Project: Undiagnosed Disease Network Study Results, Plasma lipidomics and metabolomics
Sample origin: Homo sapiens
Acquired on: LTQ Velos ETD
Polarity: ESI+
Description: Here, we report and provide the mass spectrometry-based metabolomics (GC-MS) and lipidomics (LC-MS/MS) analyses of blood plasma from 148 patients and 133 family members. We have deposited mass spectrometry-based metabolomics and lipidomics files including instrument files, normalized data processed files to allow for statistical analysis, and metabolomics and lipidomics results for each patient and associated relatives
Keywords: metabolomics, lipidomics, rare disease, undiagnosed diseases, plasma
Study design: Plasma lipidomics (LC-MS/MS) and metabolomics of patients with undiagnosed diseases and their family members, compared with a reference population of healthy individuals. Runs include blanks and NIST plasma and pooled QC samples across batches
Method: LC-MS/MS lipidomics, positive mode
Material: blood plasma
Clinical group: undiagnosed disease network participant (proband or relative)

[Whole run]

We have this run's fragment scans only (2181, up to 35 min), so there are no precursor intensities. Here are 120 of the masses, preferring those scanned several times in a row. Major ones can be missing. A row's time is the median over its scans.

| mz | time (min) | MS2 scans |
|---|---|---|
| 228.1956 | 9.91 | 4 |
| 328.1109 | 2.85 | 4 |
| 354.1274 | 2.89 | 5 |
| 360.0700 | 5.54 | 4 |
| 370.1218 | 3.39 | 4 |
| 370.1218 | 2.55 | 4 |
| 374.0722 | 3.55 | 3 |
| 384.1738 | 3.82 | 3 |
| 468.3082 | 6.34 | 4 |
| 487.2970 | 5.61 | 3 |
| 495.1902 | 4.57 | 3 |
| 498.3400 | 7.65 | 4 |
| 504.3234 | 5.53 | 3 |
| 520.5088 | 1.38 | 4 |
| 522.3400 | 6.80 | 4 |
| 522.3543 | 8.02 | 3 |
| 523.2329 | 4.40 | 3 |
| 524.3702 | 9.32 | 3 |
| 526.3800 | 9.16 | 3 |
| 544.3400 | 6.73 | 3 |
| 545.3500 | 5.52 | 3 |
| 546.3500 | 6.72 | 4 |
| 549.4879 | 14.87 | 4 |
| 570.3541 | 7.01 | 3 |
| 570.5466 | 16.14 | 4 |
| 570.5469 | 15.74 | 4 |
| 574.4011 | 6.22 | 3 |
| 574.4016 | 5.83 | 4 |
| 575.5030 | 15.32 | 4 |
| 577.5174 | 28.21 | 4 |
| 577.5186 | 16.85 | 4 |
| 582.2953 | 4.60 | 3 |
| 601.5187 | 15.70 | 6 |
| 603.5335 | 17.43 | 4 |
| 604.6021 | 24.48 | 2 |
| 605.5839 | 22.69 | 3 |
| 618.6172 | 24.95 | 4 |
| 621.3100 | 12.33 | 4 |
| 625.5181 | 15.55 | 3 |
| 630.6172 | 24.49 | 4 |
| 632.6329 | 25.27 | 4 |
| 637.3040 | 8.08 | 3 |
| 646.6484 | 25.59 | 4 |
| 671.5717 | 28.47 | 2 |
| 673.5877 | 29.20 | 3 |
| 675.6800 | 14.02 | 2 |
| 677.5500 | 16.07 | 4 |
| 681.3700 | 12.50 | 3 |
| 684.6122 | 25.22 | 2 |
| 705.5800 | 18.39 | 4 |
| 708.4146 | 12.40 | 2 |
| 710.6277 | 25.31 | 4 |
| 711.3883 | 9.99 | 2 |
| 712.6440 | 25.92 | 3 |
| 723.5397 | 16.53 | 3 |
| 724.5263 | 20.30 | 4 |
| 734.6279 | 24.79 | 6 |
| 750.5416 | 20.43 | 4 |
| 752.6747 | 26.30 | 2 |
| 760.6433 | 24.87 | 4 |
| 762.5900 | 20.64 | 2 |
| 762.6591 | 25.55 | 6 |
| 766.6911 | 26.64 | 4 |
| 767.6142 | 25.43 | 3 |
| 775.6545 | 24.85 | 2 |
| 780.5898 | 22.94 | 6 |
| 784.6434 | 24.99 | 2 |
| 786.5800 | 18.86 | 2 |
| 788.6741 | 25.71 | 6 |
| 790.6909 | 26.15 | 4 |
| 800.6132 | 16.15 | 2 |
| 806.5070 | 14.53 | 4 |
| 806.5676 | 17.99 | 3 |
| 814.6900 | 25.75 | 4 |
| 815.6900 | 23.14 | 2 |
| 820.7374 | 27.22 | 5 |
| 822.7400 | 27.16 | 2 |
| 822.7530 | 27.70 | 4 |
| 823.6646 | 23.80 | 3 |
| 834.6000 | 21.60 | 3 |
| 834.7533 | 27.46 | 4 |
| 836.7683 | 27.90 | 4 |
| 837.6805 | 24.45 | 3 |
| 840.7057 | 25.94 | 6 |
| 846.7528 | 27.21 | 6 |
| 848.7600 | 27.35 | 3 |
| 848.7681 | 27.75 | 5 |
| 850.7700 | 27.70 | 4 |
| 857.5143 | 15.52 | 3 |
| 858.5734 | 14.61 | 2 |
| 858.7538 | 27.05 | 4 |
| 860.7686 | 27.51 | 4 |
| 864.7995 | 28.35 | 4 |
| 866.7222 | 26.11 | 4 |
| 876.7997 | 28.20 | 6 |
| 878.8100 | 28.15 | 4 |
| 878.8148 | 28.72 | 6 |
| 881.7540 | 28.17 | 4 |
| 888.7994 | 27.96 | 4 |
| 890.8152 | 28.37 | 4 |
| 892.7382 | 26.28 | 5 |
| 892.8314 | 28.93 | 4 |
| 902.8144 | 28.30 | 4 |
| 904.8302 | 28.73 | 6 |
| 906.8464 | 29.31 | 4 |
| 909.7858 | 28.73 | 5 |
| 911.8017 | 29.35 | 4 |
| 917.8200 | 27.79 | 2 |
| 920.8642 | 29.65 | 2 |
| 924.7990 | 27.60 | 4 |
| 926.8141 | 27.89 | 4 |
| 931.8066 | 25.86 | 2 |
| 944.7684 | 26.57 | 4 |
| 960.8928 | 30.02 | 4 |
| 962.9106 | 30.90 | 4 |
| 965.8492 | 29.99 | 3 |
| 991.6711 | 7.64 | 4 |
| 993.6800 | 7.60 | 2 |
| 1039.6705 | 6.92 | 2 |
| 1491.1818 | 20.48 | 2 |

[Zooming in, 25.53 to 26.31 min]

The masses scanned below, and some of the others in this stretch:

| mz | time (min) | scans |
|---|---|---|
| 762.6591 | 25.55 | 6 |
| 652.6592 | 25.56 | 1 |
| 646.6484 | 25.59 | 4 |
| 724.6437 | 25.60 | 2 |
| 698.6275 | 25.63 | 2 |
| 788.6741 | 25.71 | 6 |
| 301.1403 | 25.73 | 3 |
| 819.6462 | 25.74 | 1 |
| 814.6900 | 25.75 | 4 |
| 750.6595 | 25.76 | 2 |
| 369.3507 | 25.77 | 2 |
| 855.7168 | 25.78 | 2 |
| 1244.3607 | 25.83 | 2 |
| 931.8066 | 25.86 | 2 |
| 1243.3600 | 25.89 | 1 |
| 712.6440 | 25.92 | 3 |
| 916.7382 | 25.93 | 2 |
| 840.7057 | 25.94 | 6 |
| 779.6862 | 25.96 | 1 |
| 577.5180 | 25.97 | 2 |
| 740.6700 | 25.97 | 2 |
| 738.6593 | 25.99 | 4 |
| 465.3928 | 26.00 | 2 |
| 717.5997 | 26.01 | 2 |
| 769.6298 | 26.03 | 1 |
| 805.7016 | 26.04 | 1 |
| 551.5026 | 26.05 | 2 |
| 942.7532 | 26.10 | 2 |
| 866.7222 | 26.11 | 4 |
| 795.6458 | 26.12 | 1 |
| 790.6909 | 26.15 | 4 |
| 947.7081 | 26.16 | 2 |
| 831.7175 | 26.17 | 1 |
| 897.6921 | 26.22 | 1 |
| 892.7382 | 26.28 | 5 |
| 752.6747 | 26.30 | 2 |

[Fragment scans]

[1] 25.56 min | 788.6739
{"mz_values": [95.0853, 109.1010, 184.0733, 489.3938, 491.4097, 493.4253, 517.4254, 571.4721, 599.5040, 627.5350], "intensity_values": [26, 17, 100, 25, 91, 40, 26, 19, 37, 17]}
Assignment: [M+NH4]+ of TG 46:4, C49H86O6 (rule-based lipid annotation). Sum composition; the individual chains are not resolved.
Assigned peaks: 95.0853 C7H11+; 109.1010 C8H13+; 489.3938 C31H53O4+; 491.4097 C31H55O4+; 493.4253 C31H57O4+; 517.4254 C33H57O4+; 571.4721 C37H63O4+; 599.5040 C39H67O4+; 627.5350 C41H71O4+

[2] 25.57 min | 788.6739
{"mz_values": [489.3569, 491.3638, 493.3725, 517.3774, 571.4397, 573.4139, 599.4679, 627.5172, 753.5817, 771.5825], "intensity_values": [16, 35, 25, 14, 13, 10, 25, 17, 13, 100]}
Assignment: Ion formula probably C49H90NO6+. Some main peaks are unassigned, so the spectrum may be mixed.

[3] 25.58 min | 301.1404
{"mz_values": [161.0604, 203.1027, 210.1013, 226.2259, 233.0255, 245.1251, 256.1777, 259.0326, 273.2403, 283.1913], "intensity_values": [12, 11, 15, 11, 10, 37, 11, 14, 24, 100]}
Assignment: Ion formula probably C16H22NaO4+. This scan alone may not settle the call.

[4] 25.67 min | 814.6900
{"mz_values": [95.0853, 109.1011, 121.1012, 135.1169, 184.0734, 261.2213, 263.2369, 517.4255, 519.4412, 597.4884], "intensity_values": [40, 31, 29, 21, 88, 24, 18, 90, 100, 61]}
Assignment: Level 3: TG 48:5 | C51H88O6 | [M+NH4]+. Sum composition; the individual chains are not resolved.
Assigned peaks: 95.0853 C7H11+; 109.1011 C8H13+; 121.1012 C9H13+; 135.1169 C10H15+; 261.2213 C18H29O+; 263.2369 C18H31O+; 517.4255 C33H57O4+; 519.4412 C33H59O4+; 597.4884 C39H65O4+

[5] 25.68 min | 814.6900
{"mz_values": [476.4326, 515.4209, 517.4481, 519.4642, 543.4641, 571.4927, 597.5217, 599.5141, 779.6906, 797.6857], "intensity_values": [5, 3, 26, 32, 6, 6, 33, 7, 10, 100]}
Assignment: Ion formula probably C51H92NO6+. This scan alone may not settle the call. Confidence 0.72.
Assigned peaks: 476.4326 C27H58NO5+; 519.4642 C33H61NO3+•; 571.4927 C34H67O6+; 597.5217 C40H69O3+; 797.6857 C51H91NO5+•

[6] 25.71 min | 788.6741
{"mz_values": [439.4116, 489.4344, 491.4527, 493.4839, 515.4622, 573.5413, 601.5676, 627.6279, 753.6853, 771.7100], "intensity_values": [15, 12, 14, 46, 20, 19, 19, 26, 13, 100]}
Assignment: Ion formula probably C49H90NO6+.

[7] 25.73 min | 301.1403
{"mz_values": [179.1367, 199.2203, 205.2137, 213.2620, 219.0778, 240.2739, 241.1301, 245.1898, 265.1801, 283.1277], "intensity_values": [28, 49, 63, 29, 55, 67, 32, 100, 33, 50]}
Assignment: Ion formula probably C16H22NaO4+. This scan alone may not settle the call.

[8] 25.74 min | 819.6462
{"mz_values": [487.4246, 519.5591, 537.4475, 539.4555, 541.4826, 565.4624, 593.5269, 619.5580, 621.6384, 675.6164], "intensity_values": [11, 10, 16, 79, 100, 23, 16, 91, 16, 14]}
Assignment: Comes out with scan 4, and together they fit one molecule, C51H88O6, as [M+NH4]+ there and [M+Na]+ here. The ion is then C51H88NaO6+.

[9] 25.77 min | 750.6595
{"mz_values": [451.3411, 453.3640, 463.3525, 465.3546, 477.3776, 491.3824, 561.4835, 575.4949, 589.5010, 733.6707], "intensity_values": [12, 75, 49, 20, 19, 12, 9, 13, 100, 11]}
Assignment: Composition C46H88NO6+; not identified further. This scan alone may not settle the call.

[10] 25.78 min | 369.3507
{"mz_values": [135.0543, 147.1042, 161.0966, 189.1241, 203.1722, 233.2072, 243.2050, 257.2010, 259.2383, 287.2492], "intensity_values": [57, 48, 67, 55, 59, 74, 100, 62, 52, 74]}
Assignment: Ion formula probably C27H45+. This scan alone may not settle the call. Some main peaks are unassigned, so the spectrum may be mixed.

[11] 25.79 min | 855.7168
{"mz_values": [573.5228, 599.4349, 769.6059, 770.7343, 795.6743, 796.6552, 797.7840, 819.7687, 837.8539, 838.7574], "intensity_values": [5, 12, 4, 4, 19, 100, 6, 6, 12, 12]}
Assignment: Ion formula probably C53H95N2O6+. Another ion of the same compound would help confirm this. Confidence 0.64.
Assigned peaks: 573.5228 C38H69O3+; 795.6743 C51H89NO5+•; 796.6552 C51H88O6+•

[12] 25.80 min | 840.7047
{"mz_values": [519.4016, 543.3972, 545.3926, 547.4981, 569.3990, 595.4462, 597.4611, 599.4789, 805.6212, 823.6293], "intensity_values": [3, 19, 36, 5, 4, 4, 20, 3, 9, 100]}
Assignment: Ion formula probably C53H94NO6+. This scan alone may not settle the call. Some main peaks are unassigned, so the spectrum may be mixed.

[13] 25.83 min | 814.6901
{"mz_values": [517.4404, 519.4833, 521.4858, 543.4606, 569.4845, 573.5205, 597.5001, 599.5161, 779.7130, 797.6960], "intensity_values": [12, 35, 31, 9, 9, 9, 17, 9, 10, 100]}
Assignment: Ion formula probably C51H92NO6+.

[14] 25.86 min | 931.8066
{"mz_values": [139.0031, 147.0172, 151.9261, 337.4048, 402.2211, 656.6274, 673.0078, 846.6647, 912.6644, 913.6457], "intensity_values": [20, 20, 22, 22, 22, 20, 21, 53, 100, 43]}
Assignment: Ion formula probably C57H107N2O7+. Another ion of the same compound would help confirm this.

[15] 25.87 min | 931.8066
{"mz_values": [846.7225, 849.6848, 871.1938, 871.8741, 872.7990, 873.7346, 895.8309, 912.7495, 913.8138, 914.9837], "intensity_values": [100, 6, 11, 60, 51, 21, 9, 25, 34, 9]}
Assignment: Ion formula probably C57H107N2O7+. Another ion of the same compound would help confirm this.

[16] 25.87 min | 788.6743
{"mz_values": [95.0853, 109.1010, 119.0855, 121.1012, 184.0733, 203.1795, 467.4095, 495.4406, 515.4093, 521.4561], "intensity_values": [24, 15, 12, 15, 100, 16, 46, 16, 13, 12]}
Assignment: Low-mass fragments fit 121.1012 C9H13+, 119.0855 C9H11+, 109.1010 C8H13+, 95.0853 C7H11+.

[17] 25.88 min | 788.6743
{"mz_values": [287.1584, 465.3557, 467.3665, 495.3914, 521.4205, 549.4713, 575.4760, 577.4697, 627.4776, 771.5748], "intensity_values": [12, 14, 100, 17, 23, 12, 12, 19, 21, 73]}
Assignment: Ion formula probably C49H90NO6+. This scan alone may not settle the call. Some main peaks are unassigned, so the spectrum may be mixed.

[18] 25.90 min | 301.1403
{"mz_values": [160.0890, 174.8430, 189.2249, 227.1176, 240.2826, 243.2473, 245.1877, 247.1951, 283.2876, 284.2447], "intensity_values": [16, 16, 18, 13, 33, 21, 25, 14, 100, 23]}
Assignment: Ion formula probably C16H22NaO4+. This scan alone may not settle the call.

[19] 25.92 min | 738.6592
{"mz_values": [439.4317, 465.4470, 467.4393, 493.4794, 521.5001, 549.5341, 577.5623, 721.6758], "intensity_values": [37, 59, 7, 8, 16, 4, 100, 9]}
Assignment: Composition C45H88NO6+; not identified further. This scan alone may not settle the call.

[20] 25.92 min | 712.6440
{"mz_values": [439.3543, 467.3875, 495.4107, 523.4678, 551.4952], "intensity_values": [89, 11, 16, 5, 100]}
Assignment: Ion formula probably C43H86NO6+. Some main peaks are unassigned, so the spectrum may be mixed.

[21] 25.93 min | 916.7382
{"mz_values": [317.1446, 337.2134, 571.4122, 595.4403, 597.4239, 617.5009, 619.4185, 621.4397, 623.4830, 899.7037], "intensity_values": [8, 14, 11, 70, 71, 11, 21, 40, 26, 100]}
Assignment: Ion formula probably C59H98NO6+.

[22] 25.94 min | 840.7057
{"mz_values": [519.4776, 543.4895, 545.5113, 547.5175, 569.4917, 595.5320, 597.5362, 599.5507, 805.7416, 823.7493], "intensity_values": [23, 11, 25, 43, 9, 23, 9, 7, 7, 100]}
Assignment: Composition C53H94NO6+; not identified further. This scan alone may not settle the call.

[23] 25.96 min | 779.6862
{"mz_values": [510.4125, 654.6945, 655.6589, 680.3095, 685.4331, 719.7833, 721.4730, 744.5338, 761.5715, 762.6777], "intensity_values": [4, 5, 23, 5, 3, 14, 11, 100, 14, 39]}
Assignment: Ion formula probably C47H91N2O6+. Another ion of the same compound would help confirm this. Some main peaks are unassigned, so the spectrum may be mixed.

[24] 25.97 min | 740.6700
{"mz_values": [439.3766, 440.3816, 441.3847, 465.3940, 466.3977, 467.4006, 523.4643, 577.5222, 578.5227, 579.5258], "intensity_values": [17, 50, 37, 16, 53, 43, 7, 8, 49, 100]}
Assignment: Ion formula probably C45H88NO6+. What was isolated is the M+2 isotope of that ion.

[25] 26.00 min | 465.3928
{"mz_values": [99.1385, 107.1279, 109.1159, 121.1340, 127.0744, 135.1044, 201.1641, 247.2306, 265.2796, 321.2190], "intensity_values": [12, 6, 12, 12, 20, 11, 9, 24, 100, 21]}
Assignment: Composition C29H53O4+; not identified further. This scan alone may not settle the call.

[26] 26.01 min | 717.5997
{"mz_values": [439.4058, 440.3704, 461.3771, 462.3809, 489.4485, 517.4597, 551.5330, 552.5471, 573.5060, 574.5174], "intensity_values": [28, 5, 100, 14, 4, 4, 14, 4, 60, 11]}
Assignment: Composition C43H82NaO6+; not identified further. This scan alone may not settle the call.

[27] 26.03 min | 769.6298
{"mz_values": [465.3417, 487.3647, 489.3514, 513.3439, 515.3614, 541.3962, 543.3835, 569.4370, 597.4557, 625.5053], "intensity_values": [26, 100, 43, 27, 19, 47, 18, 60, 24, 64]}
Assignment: Ion formula probably C47H86NaO6+. This scan alone may not settle the call.

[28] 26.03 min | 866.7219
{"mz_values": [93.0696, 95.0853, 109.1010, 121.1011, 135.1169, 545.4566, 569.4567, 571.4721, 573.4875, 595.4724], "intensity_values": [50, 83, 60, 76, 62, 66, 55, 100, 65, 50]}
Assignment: triacylglycerol; TG 52:7; C55H92O6; [M+NH4]+.
Assigned peaks: 93.0696 C7H9+; 95.0853 C7H11+; 109.1010 C8H13+; 121.1011 C9H13+; 135.1169 C10H15+; 545.4566 C35H61O4+; 569.4567 C37H61O4+; 571.4721 C37H63O4+; 573.4875 C37H65O4+; 595.4724 C39H63O4+

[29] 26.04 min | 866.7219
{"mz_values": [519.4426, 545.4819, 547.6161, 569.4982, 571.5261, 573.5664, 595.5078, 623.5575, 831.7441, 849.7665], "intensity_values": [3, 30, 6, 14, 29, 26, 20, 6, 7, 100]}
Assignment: Ion formula probably C55H96NO6+.

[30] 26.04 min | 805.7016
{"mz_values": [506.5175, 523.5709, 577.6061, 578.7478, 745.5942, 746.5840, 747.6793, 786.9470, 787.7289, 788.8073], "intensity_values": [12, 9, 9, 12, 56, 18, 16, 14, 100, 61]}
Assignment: Ion formula probably C49H93N2O6+. Another ion of the same compound would help confirm this. Some main peaks are unassigned, so the spectrum may be mixed.

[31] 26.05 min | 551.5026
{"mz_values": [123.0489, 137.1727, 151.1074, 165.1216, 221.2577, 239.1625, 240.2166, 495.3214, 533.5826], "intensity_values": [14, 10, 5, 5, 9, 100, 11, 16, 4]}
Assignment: Composition C35H67O4+; not identified further. This scan alone may not settle the call.

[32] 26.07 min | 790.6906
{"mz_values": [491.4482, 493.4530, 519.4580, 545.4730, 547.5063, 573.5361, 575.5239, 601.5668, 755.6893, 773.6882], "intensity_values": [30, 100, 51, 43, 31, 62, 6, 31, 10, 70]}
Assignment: Composition C49H92NO6+; not identified further. This scan alone may not settle the call.

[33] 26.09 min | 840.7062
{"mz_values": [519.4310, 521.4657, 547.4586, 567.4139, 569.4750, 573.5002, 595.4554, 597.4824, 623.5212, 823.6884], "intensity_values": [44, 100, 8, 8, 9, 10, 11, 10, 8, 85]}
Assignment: Ion formula probably C53H94NO6+.

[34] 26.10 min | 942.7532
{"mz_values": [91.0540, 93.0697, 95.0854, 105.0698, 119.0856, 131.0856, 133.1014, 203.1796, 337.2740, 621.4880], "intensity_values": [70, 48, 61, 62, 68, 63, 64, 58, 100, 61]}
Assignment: Level 3: TG 58:11 | C61H96O6 | [M+NH4]+.
Assigned peaks: 91.0540 C7H7+; 93.0697 C7H9+; 95.0854 C7H11+; 105.0698 C8H9+; 119.0856 C9H11+; 131.0856 C10H11+; 133.1014 C10H13+; 203.1796 C15H23+; 337.2740 C21H37O3+; 621.4880 C41H65O4+

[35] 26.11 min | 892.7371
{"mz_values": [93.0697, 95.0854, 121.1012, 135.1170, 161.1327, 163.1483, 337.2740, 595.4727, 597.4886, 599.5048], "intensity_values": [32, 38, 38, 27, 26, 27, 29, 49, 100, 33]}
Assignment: Level 3: TG 54:8 | C57H94O6 | [M+NH4]+.
Assigned peaks: 93.0697 C7H9+; 95.0854 C7H11+; 121.1012 C9H13+; 135.1170 C10H15+; 161.1327 C12H17+; 163.1483 C12H19+; 337.2740 C21H37O3+; 595.4727 C39H63O4+; 597.4886 C39H65O4+; 599.5048 C39H67O4+

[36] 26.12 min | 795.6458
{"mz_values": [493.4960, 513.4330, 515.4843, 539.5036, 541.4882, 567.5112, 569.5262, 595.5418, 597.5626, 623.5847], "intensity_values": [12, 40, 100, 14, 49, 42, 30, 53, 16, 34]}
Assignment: Ion C49H88NaO6+, likely [M+Na]+ of C49H88O6; structure open. This scan alone may not settle the call. Confidence 0.85.
Assigned peaks: 493.4960 C33H65O2+; 515.4843 C35H63O2+; 539.5036 C34H67O4+; 569.5262 C37H70NaO2+; 595.5418 C39H72NaO2+; 597.5626 C41H73O2+

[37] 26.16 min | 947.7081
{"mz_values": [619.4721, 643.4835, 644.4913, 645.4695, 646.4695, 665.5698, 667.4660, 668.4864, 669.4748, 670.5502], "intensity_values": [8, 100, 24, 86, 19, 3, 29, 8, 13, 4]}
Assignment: Appears at about the same time as scan 34, and together they fit one molecule, C61H96O6, as [M+NH4]+ there and [M+Na]+ here. That would make the ion C61H96NaO6+.
Assigned peaks: 643.4835 C45H64NaO+; 644.4913 C45H65NaO+•; 646.4695 C44H63NaO2+•

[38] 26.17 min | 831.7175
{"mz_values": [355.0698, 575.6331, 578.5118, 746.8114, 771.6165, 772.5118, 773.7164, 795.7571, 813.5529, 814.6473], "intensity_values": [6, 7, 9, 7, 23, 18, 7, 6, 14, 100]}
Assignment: Ion formula probably C51H95N2O6+. Another ion of the same compound would help confirm this. Some main peaks are unassigned, so the spectrum may be mixed.

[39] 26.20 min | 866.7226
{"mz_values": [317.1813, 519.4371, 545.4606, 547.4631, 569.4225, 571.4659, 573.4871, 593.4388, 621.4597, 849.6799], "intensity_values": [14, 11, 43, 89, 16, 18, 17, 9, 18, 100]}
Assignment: Composition C55H96NO6+; not identified further.

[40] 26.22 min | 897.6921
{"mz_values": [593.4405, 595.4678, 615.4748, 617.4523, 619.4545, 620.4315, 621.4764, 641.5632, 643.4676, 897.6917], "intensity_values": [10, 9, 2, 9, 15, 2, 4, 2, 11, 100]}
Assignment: Comes out with scan 35, and together they fit one molecule, C57H94O6, as [M+NH4]+ there and [M+Na]+ here. That would make the ion C57H94NaO6+.
Assigned peaks: 595.4678 C37H64NaO4+; 617.4523 C39H62NaO4+; 643.4676 C41H64NaO4+; 897.6917 C57H94NaO6+ (precursor)

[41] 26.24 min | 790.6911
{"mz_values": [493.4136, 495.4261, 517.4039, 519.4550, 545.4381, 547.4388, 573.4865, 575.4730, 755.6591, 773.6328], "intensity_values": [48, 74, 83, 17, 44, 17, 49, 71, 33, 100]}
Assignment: Appears at about the same time as scan 36, and the two masses fit one molecule, C49H88O6, as [M+Na]+ there and [M+NH4]+ here. That would make the ion C49H92NO6+.

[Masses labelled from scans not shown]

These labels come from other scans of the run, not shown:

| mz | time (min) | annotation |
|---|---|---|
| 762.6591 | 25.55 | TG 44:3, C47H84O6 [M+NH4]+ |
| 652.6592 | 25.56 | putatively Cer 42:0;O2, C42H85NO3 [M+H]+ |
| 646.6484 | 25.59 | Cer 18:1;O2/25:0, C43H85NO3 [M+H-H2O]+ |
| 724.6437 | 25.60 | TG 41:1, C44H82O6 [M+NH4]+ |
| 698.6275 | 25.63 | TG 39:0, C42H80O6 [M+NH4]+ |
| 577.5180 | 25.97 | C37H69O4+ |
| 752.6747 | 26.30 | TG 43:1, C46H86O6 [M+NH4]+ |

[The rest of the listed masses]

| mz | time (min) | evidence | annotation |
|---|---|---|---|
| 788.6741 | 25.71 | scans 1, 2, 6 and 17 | TG 46:4, C49H86O6 [M+NH4]+ |
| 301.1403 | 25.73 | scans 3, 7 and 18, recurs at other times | tentatively C16H22NaO4+ (perhaps background, or a peak's tail) |
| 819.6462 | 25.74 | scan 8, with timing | probably [M+Na]+ of the molecule that gives 814.6900 (TG 48:5) |
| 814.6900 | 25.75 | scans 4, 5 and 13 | TG 48:5, C51H88O6 [M+NH4]+ |
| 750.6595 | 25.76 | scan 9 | probably C46H88NO6+ |
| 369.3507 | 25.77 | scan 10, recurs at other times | tentatively C27H45+ (the spectrum may be mixed) (perhaps background, or a peak's tail) |
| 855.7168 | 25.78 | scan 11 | tentatively C53H95N2O6+ |
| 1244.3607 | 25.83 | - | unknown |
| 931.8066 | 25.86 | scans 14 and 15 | tentatively C57H107N2O7+ |
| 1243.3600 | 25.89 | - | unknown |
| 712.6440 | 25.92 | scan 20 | tentatively C43H86NO6+ (the spectrum may be mixed) |
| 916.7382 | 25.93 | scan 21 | tentatively C59H98NO6+ |
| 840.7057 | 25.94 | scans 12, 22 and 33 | tentatively C53H94NO6+ (the spectrum may be mixed) |
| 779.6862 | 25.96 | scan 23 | tentatively C47H91N2O6+ (the spectrum may be mixed) |
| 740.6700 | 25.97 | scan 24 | perhaps an isotope peak of C45H88NO6+ |
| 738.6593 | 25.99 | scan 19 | probably C45H88NO6+ |
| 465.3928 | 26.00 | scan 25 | probably C29H53O4+ |
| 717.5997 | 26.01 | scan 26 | probably C43H82NaO6+ |
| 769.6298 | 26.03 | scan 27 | tentatively C47H86NaO6+ |
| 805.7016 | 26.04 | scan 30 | tentatively C49H93N2O6+ (the spectrum may be mixed) |
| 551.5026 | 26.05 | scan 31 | probably C35H67O4+ |
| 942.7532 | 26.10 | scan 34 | TG 58:11, C61H96O6 [M+NH4]+ |
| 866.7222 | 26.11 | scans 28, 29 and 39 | TG 52:7, C55H92O6 [M+NH4]+ |
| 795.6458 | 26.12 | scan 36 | probably C49H88O6 [M+Na]+ |
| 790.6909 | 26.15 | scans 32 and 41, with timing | probably [M+NH4]+ of the molecule that gives 795.6458 (C49H88O6) |
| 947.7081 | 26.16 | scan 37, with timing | probably [M+Na]+ of the molecule that gives 942.7532 (TG 58:11) |
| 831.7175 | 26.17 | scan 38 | tentatively C51H95N2O6+ (the spectrum may be mixed) |
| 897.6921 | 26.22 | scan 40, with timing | probably [M+Na]+ of the molecule that gives 892.7382 (TG 54:8) |
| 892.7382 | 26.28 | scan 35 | TG 54:8, C57H94O6 [M+NH4]+ |

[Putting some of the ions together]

- At 25.75 min, 2 masses probably come from one molecule, TG 48:5 (C51H88O6): 814.6900 [M+NH4]+ and 819.6462 [M+Na]+.
- At 26.10 min, 2 masses probably come from one molecule, TG 58:11 (C61H96O6): 942.7532 [M+NH4]+ and 947.7081 [M+Na]+.
- At 26.12 min, 2 masses probably come from one molecule, C49H88O6: 795.6458 [M+Na]+ and 790.6909 [M+NH4]+.
- At 26.28 min, 2 masses probably come from one molecule, TG 54:8 (C57H94O6): 892.7382 [M+NH4]+ and 897.6921 [M+Na]+.